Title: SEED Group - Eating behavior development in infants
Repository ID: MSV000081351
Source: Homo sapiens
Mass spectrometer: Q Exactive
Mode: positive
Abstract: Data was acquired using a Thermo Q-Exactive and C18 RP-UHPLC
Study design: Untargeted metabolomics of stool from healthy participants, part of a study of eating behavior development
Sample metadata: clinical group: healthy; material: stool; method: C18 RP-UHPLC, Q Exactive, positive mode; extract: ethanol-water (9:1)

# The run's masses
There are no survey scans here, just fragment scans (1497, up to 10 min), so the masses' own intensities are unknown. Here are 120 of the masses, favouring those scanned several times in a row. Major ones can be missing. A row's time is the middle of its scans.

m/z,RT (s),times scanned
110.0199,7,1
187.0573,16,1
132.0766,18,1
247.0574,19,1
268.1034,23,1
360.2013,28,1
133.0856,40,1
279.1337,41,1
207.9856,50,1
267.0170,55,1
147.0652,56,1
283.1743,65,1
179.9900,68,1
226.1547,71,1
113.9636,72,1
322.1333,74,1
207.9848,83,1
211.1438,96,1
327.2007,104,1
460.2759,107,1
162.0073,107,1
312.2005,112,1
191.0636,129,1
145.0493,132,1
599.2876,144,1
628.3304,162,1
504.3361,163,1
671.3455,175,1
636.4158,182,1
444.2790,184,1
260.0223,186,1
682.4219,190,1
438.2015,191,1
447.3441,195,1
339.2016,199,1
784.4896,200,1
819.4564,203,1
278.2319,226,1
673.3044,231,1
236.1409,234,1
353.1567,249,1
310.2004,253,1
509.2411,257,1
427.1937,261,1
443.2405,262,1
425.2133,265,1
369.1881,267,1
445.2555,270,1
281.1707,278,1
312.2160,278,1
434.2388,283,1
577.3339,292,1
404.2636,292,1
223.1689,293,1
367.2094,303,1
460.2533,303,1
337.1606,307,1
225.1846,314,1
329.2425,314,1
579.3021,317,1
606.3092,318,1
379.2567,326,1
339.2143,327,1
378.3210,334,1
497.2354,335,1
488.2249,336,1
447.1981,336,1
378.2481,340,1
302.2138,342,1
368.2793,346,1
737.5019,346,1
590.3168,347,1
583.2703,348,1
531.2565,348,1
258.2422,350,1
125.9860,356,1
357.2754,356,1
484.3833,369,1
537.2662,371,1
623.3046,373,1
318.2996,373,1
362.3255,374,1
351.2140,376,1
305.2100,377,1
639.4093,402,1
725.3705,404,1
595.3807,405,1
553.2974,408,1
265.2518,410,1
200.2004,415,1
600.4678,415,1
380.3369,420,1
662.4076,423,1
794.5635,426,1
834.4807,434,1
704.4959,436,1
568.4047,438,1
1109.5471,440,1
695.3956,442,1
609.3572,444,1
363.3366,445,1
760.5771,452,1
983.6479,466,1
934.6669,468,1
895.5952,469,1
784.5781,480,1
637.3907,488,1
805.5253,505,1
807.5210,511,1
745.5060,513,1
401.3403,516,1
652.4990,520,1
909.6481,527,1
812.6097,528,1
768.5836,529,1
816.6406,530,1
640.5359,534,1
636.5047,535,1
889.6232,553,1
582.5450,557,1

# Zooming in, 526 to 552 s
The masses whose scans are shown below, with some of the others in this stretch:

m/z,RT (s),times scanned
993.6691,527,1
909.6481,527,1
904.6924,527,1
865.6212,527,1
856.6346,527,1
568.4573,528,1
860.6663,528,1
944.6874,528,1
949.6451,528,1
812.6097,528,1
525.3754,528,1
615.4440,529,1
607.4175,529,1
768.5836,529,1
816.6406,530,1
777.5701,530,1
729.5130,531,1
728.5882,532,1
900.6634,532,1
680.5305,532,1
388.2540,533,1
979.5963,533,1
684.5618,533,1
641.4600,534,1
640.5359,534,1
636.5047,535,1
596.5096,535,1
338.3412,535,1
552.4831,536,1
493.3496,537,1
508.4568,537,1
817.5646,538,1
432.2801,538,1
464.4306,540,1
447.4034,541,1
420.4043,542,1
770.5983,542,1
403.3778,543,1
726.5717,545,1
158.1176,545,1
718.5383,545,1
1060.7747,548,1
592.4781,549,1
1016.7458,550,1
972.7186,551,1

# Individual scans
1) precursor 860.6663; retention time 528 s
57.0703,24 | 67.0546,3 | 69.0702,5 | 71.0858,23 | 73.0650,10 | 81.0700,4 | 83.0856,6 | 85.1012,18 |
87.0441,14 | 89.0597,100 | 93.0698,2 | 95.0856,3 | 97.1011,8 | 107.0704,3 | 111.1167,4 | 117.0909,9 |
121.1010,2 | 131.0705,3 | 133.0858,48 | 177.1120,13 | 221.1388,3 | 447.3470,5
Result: Ion formula probably C44H94NO14+.
Ranked candidates for C44H90O14 [M+NH4]+:
CCCCCCCCCCCCCCCCCCOCCOCCOCCOCCOCCOCCOCCOCCOCCOCCOCCOCCOCCO: 0.29
other: 0.71
Peak assignments:
57.0703 = C4H9+
69.0702 = C5H9+
71.0858 = C5H11+
73.0650 = C4H9O+
81.0700 = C6H9+
83.0856 = C6H11+
85.1012 = C6H13+
87.0441 = C4H7O2+
89.0597 = C4H9O2+
97.1011 = C7H13+
117.0909 = C6H13O2+
177.1120 = C8H17O4+
447.3470 = C28H47O4+

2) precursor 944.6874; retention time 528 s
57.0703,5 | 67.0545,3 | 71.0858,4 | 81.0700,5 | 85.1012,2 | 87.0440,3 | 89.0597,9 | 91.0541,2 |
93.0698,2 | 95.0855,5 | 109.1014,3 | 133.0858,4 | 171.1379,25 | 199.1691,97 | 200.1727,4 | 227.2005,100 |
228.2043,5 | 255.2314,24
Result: Likely formula C48H94O16 ([M+NH4]+, ion C48H98NO16+). Class: Glycerolipids.
Ranked candidates for C48H94O16 [M+NH4]+:
CCCCCCCCCCCCCC(=O)OCCOCCOCCOCCOCCOCCOCCOCCOCCOCCOCCOCCOCCOC(=O)CCCCCCC (in silico): 0.11
CCCCCCCCCCCC(=O)OCCOCCOCCOCCOCCOCCOCCOCCOCCOCCOCCOCCOCCOC(=O)CCCCCCCCC (in silico): 0.10
other: 0.79
Peak assignments:
57.0703 = C4H9+
71.0858 = C5H11+
81.0700 = C6H9+
89.0597 = C4H9O2+
95.0855 = C7H11+
171.1379 = C10H19O2+
199.1691 = C12H23O2+
227.2005 = C14H27O2+
255.2314 = C16H31O2+

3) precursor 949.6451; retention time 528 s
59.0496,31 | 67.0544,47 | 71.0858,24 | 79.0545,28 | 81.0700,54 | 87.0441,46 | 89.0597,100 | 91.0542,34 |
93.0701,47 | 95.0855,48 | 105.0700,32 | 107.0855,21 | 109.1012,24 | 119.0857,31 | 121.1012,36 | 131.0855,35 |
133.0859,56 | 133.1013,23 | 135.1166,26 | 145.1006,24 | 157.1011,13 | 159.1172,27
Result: Elutes with scan 2, and the two masses fit one molecule, C48H94O16, as [M+NH4]+ there and [M+Na]+ here. That would make the ion C48H94NaO16+.
Peak assignments:
59.0496 = C3H7O+
67.0544 = C5H7+
71.0858 = C5H11+
79.0545 = C6H7+
81.0700 = C6H9+
87.0441 = C4H7O2+
89.0597 = C4H9O2+
91.0542 = C7H7+
93.0701 = C7H9+
95.0855 = C7H11+
105.0700 = C8H9+
107.0855 = C8H11+
109.1012 = C8H13+
119.0857 = C9H11+
121.1012 = C9H13+
131.0855 = C10H11+
135.1166 = C10H15+
145.1006 = C11H13+
157.1011 = C12H13+
159.1172 = C12H15+

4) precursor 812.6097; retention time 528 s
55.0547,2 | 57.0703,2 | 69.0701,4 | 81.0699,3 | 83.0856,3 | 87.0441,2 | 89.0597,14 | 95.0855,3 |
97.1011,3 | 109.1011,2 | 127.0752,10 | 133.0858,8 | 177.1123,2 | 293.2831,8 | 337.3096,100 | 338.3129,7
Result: Ion formula probably C42H86NO13+. This scan alone may not settle the call.
Ranked candidates for C42H82O13 [M+NH4]+:
CCCCCCCCCCCC(=O)OCCOCCOCCOCCOCCOCCOCCOCCOCCOCCOC(=O)CCCCCCCCC: 0.20
CCCCCCCCCCCCCC(=O)OCCOCCOCCOCCOCCOCCOCCOCCOCCOCCOC(=O)CCCCCCC (in silico): 0.06
other: 0.74
Peak assignments:
89.0597 = C4H9O2+
127.0752 = C7H11O2+
293.2831 = C20H37O+
337.3096 = C22H41O2+

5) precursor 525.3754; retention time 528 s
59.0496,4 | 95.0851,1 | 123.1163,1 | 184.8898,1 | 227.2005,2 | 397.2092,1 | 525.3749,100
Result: [M+Na]+ of C28H54O7; a weak lead is CCCCCCCCCCCC(=O)OCCOCCOCCOCCOC(=O)CCCCCCC or something close to it. This ion alone may not settle the call.
Peak assignments:
59.0496 = C3H7O+
95.0851 = C7H11+
123.1163 = C9H15+
227.2005 = C14H27O2+
525.3749 = C28H54NaO7+ precursor

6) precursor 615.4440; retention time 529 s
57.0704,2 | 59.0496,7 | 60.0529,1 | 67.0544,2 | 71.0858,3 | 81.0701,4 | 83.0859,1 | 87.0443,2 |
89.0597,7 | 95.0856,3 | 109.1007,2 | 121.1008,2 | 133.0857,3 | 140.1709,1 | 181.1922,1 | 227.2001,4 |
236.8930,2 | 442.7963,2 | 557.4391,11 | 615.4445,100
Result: [M+Na]+ of C32H64O9; a weak lead is CCCCCCCCCCCCCCCCCCOCCOCCOCCOCCOCCOCCOCC(=O)O or something close to it. This ion alone may not settle the call.
Peak assignments:
57.0704 = C4H9+
59.0496 = C3H7O+
67.0544 = C5H7+
71.0858 = C5H11+
81.0701 = C6H9+
83.0859 = C6H11+
87.0443 = C4H7O2+
95.0856 = C7H11+
109.1007 = C8H13+
121.1008 = C9H13+
227.2001 = C14H27O2+
615.4445 = C32H64NaO9+ precursor

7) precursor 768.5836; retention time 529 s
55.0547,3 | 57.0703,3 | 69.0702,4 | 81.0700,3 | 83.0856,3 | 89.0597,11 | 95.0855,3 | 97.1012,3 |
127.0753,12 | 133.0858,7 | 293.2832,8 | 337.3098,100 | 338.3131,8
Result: [M+NH4]+ of C40H78O12; a weak lead is CCCCCCCCCCCC(=O)OCCOCCOCCOCCOCCOCCOCCOCCOCCOC(=O)CCCCCCCCC or something close to it. This scan alone may not settle the call.
Ranked candidates for C40H78O12 [M+NH4]+:
CCCCCCCCCCCC(=O)OCCOCCOCCOCCOCCOCCOCCOCCOCCOC(=O)CCCCCCCCC: 0.32
CCCCCCCCCCCCCC(=O)OCCOCCOCCOCCOCCOCCOCCOCCOCCOC(=O)CCCCCCC (in silico): 0.06
other: 0.62
Peak assignments:
89.0597 = C4H9O2+
127.0753 = C7H11O2+
293.2832 = C20H37O+
337.3098 = C22H41O2+

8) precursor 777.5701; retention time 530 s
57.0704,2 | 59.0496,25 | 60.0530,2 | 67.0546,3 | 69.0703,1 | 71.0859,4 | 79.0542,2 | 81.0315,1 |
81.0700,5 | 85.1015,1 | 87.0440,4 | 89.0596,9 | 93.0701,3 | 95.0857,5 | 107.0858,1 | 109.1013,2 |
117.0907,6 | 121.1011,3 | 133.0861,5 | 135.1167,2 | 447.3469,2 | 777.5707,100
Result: [M+Na]+ of C40H82O12; a weak lead is CCCCCCCCCCCCCCCCCCOCCOCCOCCOCCOCCOCCOCCOCCOCCOCCOCCO or something close to it. Class: Organooxygen compounds. This ion alone may not settle the call.
Peak assignments:
57.0704 = C4H9+
59.0496 = C3H7O+
67.0546 = C5H7+
69.0703 = C5H9+
71.0859 = C5H11+
79.0542 = C6H7+
81.0315 = C3H6NaO+
81.0700 = C6H9+
85.1015 = C6H13+
87.0440 = C4H7O2+
89.0596 = C4H9O2+
93.0701 = C7H9+
95.0857 = C7H11+
107.0858 = C8H11+
109.1013 = C8H13+
117.0907 = C6H13O2+
121.1011 = C9H13+
135.1167 = C10H15+
777.5707 = C40H82NaO12+ precursor

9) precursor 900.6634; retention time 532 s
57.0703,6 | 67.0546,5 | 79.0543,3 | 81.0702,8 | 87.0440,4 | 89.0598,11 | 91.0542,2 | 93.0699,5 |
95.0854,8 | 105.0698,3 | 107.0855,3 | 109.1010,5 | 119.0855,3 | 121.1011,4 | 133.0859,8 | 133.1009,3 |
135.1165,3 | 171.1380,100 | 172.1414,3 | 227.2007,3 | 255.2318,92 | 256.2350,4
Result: Likely formula C46H90O15 ([M+NH4]+, ion C46H94NO15+).
Ranked candidates for C46H90O15 [M+NH4]+:
CCCCCCCCCCCCCC(=O)OCCOCCOCCOCCOCCOCCOCCOCCOCCOCCOCCOCCOC(=O)CCCCCCC (in silico): 0.22
other: 0.78
Peak assignments:
57.0703 = C4H9+
67.0546 = C5H7+
81.0702 = C6H9+
87.0440 = C4H7O2+
89.0598 = C4H9O2+
93.0699 = C7H9+
95.0854 = C7H11+
109.1010 = C8H13+
121.1011 = C9H13+
171.1380 = C10H19O2+
255.2318 = C16H31O2+

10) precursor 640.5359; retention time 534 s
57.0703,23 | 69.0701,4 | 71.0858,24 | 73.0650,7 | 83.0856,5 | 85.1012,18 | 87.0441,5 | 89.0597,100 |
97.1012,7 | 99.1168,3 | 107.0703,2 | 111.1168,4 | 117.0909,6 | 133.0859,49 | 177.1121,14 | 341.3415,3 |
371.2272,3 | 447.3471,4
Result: [M+NH4]+ of C34H70O9; a weak lead is CCCCCCCCCCCCCCCCCCOCCOCCOCCOCCOCCOCCOCCOCCO or something close to it. Class: Organooxygen compounds.
Peak assignments:
57.0703 = C4H9+
71.0858 = C5H11+
73.0650 = C4H9O+
83.0856 = C6H11+
85.1012 = C6H13+
87.0441 = C4H7O2+
97.1012 = C7H13+
117.0909 = C6H13O2+

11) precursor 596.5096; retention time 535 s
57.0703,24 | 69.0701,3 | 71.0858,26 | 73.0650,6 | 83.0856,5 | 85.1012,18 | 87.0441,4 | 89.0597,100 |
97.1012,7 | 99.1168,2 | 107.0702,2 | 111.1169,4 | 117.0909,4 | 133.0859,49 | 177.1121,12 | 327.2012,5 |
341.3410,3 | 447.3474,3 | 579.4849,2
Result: [M+NH4]+ of C32H66O8; a weak lead is CCCCCCCCCCCCCCCCCCOCCOCCOCCOCCOCCOCCOCCO or something close to it. Class: Organooxygen compounds.
Peak assignments:
57.0703 = C4H9+
71.0858 = C5H11+
73.0650 = C4H9O+
83.0856 = C6H11+
85.1012 = C6H13+
97.1012 = C7H13+
111.1169 = C8H15+
117.0909 = C6H13O2+
327.2012 = C14H31O8+

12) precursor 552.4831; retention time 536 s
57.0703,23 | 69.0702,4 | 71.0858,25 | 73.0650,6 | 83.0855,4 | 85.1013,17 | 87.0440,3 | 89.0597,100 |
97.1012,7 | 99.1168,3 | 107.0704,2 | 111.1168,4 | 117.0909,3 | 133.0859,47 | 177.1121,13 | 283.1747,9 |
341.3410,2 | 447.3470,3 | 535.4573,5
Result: [M+NH4]+ of C30H62O7; a weak lead is CCCCCCCCCCCCCCCCCCOCCOCCOCCOCCOCCOCCO or something close to it. Class: Organooxygen compounds.
Peak assignments:
57.0703 = C4H9+
71.0858 = C5H11+
73.0650 = C4H9O+
83.0855 = C6H11+
85.1013 = C6H13+
97.1012 = C7H13+
283.1747 = C12H27O7+
535.4573 = C30H63O7+ loss of NH3

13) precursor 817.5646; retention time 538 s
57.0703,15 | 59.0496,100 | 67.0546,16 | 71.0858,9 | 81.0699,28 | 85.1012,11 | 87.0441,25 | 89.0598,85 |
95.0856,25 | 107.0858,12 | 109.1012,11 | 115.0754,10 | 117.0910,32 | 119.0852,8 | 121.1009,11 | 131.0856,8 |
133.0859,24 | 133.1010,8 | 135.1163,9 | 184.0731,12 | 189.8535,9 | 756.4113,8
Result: [M+Na]+ of C42H82O13; a weak lead is CCCCCCCCCCCC(=O)OCCOCCOCCOCCOCCOCCOCCOCCOCCOCCOC(=O)CCCCCCCCC or something close to it. This scan alone may not settle the call.
Peak assignments:
57.0703 = C4H9+
59.0496 = C3H7O+
67.0546 = C5H7+
71.0858 = C5H11+
81.0699 = C6H9+
85.1012 = C6H13+
87.0441 = C4H7O2+
89.0598 = C4H9O2+
95.0856 = C7H11+
107.0858 = C8H11+
109.1012 = C8H13+
115.0754 = C6H11O2+
117.0910 = C6H13O2+
119.0852 = C9H11+
121.1009 = C9H13+
131.0856 = C10H11+
135.1163 = C10H15+

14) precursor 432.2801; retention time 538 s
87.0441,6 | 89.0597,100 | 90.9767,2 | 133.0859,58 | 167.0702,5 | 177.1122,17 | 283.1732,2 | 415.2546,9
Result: Likely Nonaethylene glycol, OCCOCCOCCOCCOCCOCCOCCOCCOCCO (C18H38O10, [M+NH4]+). Class: Organooxygen compounds.
Ranked candidates for C18H38O10 [M+NH4]+:
Nonaethylene glycol, OCCOCCOCCOCCOCCOCCOCCOCCOCCO: 0.87
other: 0.13
Peak assignments:
87.0441 = C4H7O2+
89.0597 = C4H9O2+ (*CCOCCO)
167.0702 = C9H11O3+
177.1122 = C8H17O4+ (*CCOCCOCCOCCO)
415.2546 = C18H39O10+ loss of NH3

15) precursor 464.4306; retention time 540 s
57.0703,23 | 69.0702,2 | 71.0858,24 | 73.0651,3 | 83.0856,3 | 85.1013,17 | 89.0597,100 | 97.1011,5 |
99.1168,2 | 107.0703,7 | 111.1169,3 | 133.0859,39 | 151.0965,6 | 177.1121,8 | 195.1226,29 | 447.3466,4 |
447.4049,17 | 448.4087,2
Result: [M+NH4]+ of C26H54O5; a weak lead is 2-[2-[2-(2-octadecoxyethoxy)ethoxy]ethoxy]ethanol, CCCCCCCCCCCCCCCCCCOCCOCCOCCOCCO or something close to it.
Peak assignments:
57.0703 = C4H9+
71.0858 = C5H11+
85.1013 = C6H13+
97.1011 = C7H13+
107.0703 = C4H11O3+
151.0965 = C6H15O4+
195.1226 = C8H19O5+
447.4049 = C26H55O5+ loss of NH3

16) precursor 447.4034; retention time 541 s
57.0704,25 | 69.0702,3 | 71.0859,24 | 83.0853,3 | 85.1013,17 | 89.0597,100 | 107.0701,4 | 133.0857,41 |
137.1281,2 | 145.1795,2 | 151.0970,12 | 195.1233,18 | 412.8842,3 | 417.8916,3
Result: Comes out with scan 15, and the two masses fit one molecule, C26H54O5, as [M+NH4]+ there and [M+H]+ here. [M+H]+ of C26H54O5; a weak lead is 2-[2-[2-(2-octadecoxyethoxy)ethoxy]ethoxy]ethanol, CCCCCCCCCCCCCCCCCCOCCOCCOCCOCCO or something close to it.
Peak assignments:
57.0704 = C4H9+
71.0859 = C5H11+
85.1013 = C6H13+
151.0970 = C6H15O4+
195.1233 = C8H19O5+

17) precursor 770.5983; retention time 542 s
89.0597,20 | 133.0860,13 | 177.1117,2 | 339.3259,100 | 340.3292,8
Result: Likely formula C40H80O12 ([M+NH4]+, ion C40H84NO12+).
Ranked candidates for C40H80O12 [M+NH4]+:
CCCCCCCCCCCCCCCCCCCC(=O)OCCOCCOCCOCCOCCOCCOCCOCCOCCOCCO (in silico): 0.14
CCCCCCCCC=CCCCCCCCCOCCOCCOCCOCCOCCOCCOCCOCCOCCOCCOCCO (in silico): 0.03
other: 0.83
Peak assignments:
89.0597 = C4H9O2+
339.3259 = C22H43O2+

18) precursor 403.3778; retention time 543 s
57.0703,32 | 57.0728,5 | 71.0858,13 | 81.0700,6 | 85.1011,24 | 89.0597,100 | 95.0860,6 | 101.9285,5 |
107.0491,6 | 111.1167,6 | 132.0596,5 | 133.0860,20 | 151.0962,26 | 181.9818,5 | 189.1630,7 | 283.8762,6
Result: [M+H]+ of C24H50O4; probably 2-[2-(2-octadecoxyethoxy)ethoxy]ethanol, CCCCCCCCCCCCCCCCCCOCCOCCOCCO or a near isomer. Class: Organooxygen compounds.
Peak assignments:
57.0703 = C4H9+
71.0858 = C5H11+
81.0700 = C6H9+
85.1011 = C6H13+
95.0860 = C7H11+
111.1167 = C8H15+
151.0962 = C6H15O4+
189.1630 = C14H21+

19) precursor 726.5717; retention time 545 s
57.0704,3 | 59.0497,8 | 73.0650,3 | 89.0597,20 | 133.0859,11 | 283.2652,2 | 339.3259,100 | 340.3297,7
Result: Likely formula C38H76O11 ([M+NH4]+, ion C38H80NO11+).
Ranked candidates for C38H76O11 [M+NH4]+:
CCCCCCCCC=CCCCCCCCCOCCOCCOCCOCCOCCOCCOCCOCCOCCOCCO: 0.23
CCCCCCCCCCCCCCCCCCCC(=O)OCCOCCOCCOCCOCCOCCOCCOCCOCCO (in silico): 0.11
other: 0.66
Peak assignments:
59.0497 = C3H7O+
339.3259 = C22H43O2+

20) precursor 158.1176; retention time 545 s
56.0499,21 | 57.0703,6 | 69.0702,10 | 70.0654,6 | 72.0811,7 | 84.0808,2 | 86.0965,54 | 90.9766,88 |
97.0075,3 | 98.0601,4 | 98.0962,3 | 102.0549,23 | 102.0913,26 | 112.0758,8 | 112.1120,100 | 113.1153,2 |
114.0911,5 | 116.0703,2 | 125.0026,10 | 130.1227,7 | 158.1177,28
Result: Likely formula C8H15NO2 ([M+H]+, ion C8H16NO2+). Class: Carboxylic acids and derivatives.
Ranked candidates for C8H15NO2 [M+H]+:
2-(ethenylamino)-4-methylpentanoic acid, C=CNC(CC(C)C)C(=O)O: 0.07
2-methyl-4-(2-methylpropyl)-1,3-oxazolidin-5-one, CC(C)CC1NC(C)OC1=O: 0.07
other: 0.86
Peak assignments:
56.0499 = C3H6N+
57.0703 = C4H9+
69.0702 = C5H9+ loss of C3H7NO2
70.0654 = C4H8N+ loss of C4H8O2
72.0811 = C4H10N+ loss of C4H6O2
86.0965 = C5H12N+ loss of C3H4O2
98.0601 = C5H8NO+ loss of C3H8O
102.0549 = C4H8NO2+ loss of C4H8
102.0913 = C5H12NO+ loss of C3H4O
112.0758 = C6H10NO+ loss of C2H6O
112.1120 = C7H14N+ loss of CH2O2
114.0911 = C6H12NO+ loss of C2H4O
130.1227 = C7H16NO+ loss of CO
158.1177 = C8H16NO2+ precursor

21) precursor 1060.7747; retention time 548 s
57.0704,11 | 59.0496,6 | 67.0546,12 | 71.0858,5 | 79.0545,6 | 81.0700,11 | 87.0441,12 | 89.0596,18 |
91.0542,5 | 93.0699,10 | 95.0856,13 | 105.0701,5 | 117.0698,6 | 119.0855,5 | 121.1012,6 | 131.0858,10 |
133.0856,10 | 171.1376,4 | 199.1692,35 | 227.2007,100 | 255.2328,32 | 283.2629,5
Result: Likely formula C54H106O18 ([M+NH4]+, ion C54H110NO18+). This scan alone may not settle the call.
Ranked candidates for C54H106O18 [M+NH4]+:
CCCCCCCCCCCC(=O)OCCOCCOCCOCCOCCOCCOCCOCCOCCOCCOCCOCCOCCOCCOCCOC(=O)CCCCCCCCCCC (in silico): 0.08
CCCCCCCCCCCCCC(=O)OCCOCCOCCOCCOCCOCCOCCOCCOCCOCCOCCOCCOCCOCCOCCOC(=O)CCCCCCCCC (in silico): 0.03
other: 0.89
Peak assignments:
57.0704 = C4H9+
59.0496 = C3H7O+
67.0546 = C5H7+
71.0858 = C5H11+
79.0545 = C6H7+
81.0700 = C6H9+
87.0441 = C4H7O2+
89.0596 = C4H9O2+
91.0542 = C7H7+
93.0699 = C7H9+
95.0856 = C7H11+
105.0701 = C8H9+
117.0698 = C9H9+
119.0855 = C9H11+
121.1012 = C9H13+
131.0858 = C10H11+
171.1376 = C10H19O2+
199.1692 = C12H23O2+
227.2007 = C14H27O2+
255.2328 = C16H31O2+
283.2629 = C18H35O2+

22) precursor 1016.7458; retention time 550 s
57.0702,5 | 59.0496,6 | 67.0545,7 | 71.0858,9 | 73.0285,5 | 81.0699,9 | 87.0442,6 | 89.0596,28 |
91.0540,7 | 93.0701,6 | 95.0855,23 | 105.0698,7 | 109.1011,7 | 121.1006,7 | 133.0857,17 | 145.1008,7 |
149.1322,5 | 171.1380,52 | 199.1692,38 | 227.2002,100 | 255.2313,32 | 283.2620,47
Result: Low-mass fragments fit 149.1322 C11H17+, 145.1008 C11H13+, 121.1006 C9H13+, 109.1011 C8H13+, 105.0698 C8H9+, 95.0855 C7H11+, 93.0701 C7H9+, 91.0540 C7H7+, 89.0596 C4H9O2+, 87.0442 C4H7O2+, 81.0699 C6H9+, 71.0858 C5H11+, 67.0545 C5H7+, 59.0496 C3H7O+, 57.0702 C4H9+. Possible markers: 89.0596 (polyethylene glycol unit).

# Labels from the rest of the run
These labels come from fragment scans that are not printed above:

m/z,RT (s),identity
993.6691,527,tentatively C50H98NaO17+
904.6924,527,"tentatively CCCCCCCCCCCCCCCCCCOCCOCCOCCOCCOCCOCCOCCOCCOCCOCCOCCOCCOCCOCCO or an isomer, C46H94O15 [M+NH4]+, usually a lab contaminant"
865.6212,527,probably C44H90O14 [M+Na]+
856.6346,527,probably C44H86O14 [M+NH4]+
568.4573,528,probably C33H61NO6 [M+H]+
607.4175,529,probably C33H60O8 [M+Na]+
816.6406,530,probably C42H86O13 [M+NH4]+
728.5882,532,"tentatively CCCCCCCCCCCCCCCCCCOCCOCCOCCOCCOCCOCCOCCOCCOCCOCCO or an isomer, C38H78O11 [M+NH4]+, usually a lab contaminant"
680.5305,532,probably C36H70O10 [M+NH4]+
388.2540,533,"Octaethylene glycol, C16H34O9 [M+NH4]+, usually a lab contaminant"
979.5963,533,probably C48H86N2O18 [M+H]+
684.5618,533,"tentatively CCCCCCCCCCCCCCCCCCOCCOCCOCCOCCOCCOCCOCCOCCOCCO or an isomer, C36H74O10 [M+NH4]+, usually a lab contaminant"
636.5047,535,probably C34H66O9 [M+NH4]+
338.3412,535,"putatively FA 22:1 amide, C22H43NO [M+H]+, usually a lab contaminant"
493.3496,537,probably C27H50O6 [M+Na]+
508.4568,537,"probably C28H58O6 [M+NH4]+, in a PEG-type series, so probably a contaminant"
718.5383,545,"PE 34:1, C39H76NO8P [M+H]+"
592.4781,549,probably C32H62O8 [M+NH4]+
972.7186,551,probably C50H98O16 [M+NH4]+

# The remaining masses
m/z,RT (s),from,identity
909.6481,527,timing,"probably [M+Na]+ of the molecule that gives 904.6924 (C46H94O15), usually a lab contaminant"
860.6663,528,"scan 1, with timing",probably [M+NH4]+ of the molecule that gives 865.6212 (C44H90O14)
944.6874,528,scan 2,probably C48H94O16 [M+NH4]+
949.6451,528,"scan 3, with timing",probably [M+Na]+ of the molecule that gives 944.6874 (C48H94O16)
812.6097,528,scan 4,tentatively C42H86NO13+
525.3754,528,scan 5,"tentatively CCCCCCCCCCCC(=O)OCCOCCOCCOCCOC(=O)CCCCCCC or an isomer, C28H54O7 [M+Na]+, usually a lab contaminant"
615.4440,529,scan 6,"tentatively CCCCCCCCCCCCCCCCCCOCCOCCOCCOCCOCCOCCOCC(=O)O or an isomer, C32H64O9 [M+Na]+, usually a lab contaminant"
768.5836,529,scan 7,"tentatively CCCCCCCCCCCC(=O)OCCOCCOCCOCCOCCOCCOCCOCCOCCOC(=O)CCCCCCCCC or an isomer, C40H78O12 [M+NH4]+, usually a lab contaminant"
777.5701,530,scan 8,"tentatively CCCCCCCCCCCCCCCCCCOCCOCCOCCOCCOCCOCCOCCOCCOCCOCCOCCO or an isomer, C40H82O12 [M+Na]+, usually a lab contaminant"
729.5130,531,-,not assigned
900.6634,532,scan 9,probably C46H90O15 [M+NH4]+
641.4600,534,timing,probably [M+Na]+ of the molecule that gives 636.5047 (C34H66O9)
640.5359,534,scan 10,"tentatively CCCCCCCCCCCCCCCCCCOCCOCCOCCOCCOCCOCCOCCOCCO or an isomer, C34H70O9 [M+NH4]+, usually a lab contaminant"
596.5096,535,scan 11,"tentatively CCCCCCCCCCCCCCCCCCOCCOCCOCCOCCOCCOCCOCCO or an isomer, C32H66O8 [M+NH4]+, usually a lab contaminant"
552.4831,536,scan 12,"tentatively CCCCCCCCCCCCCCCCCCOCCOCCOCCOCCOCCOCCO or an isomer, C30H62O7 [M+NH4]+, usually a lab contaminant"
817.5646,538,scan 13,"tentatively CCCCCCCCCCCC(=O)OCCOCCOCCOCCOCCOCCOCCOCCOCCOCCOC(=O)CCCCCCCCC or an isomer, C42H82O13 [M+Na]+, usually a lab contaminant"
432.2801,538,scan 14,"likely Nonaethylene glycol, C18H38O10 [M+NH4]+, usually a lab contaminant"
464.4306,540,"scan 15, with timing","probably [M+NH4]+ of the molecule that gives 447.4034 (C26H54O5), usually a lab contaminant"
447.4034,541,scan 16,"tentatively 2-[2-[2-(2-octadecoxyethoxy)ethoxy]ethoxy]ethanol or an isomer, C26H54O5 [M+H]+, usually a lab contaminant"
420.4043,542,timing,"probably [M+NH4]+ of the molecule that gives 403.3778 (likely 2-[2-(2-octadecoxyethoxy)ethoxy]ethanol or an isomer), usually a lab contaminant"
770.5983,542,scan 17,probably C40H80O12 [M+NH4]+
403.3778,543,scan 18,"likely 2-[2-(2-octadecoxyethoxy)ethoxy]ethanol or an isomer, C24H50O4 [M+H]+, usually a lab contaminant"
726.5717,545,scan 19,probably C38H76O11 [M+NH4]+
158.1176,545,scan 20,probably C8H15NO2 [M+H]+
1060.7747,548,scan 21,probably C54H106O18 [M+NH4]+
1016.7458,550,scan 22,not assigned

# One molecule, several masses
- At 527 s, 2 masses probably come from one molecule, tentatively CCCCCCCCCCCCCCCCCCOCCOCCOCCOCCOCCOCCOCCOCCOCCOCCOCCOCCOCCOCCO or an isomer (C46H94O15), usually a lab contaminant: 904.6924 [M+NH4]+ and 909.6481 [M+Na]+.
- At 527 s, 2 masses probably come from one molecule, C44H90O14: 865.6212 [M+Na]+ and 860.6663 [M+NH4]+.
- At 528 s, 2 masses probably come from one molecule, C48H94O16: 944.6874 [M+NH4]+ and 949.6451 [M+Na]+.
- At 535 s, 2 masses probably come from one molecule, C34H66O9: 636.5047 [M+NH4]+ and 641.4600 [M+Na]+.
- At 541 s, 2 masses probably come from one molecule, tentatively 2-[2-[2-(2-octadecoxyethoxy)ethoxy]ethoxy]ethanol or an isomer (C26H54O5), usually a lab contaminant: 447.4034 [M+H]+ and 464.4306 [M+NH4]+.
- At 543 s, 2 masses probably come from one molecule, likely 2-[2-(2-octadecoxyethoxy)ethoxy]ethanol or an isomer (C24H50O4), usually a lab contaminant: 403.3778 [M+H]+ and 420.4043 [M+NH4]+.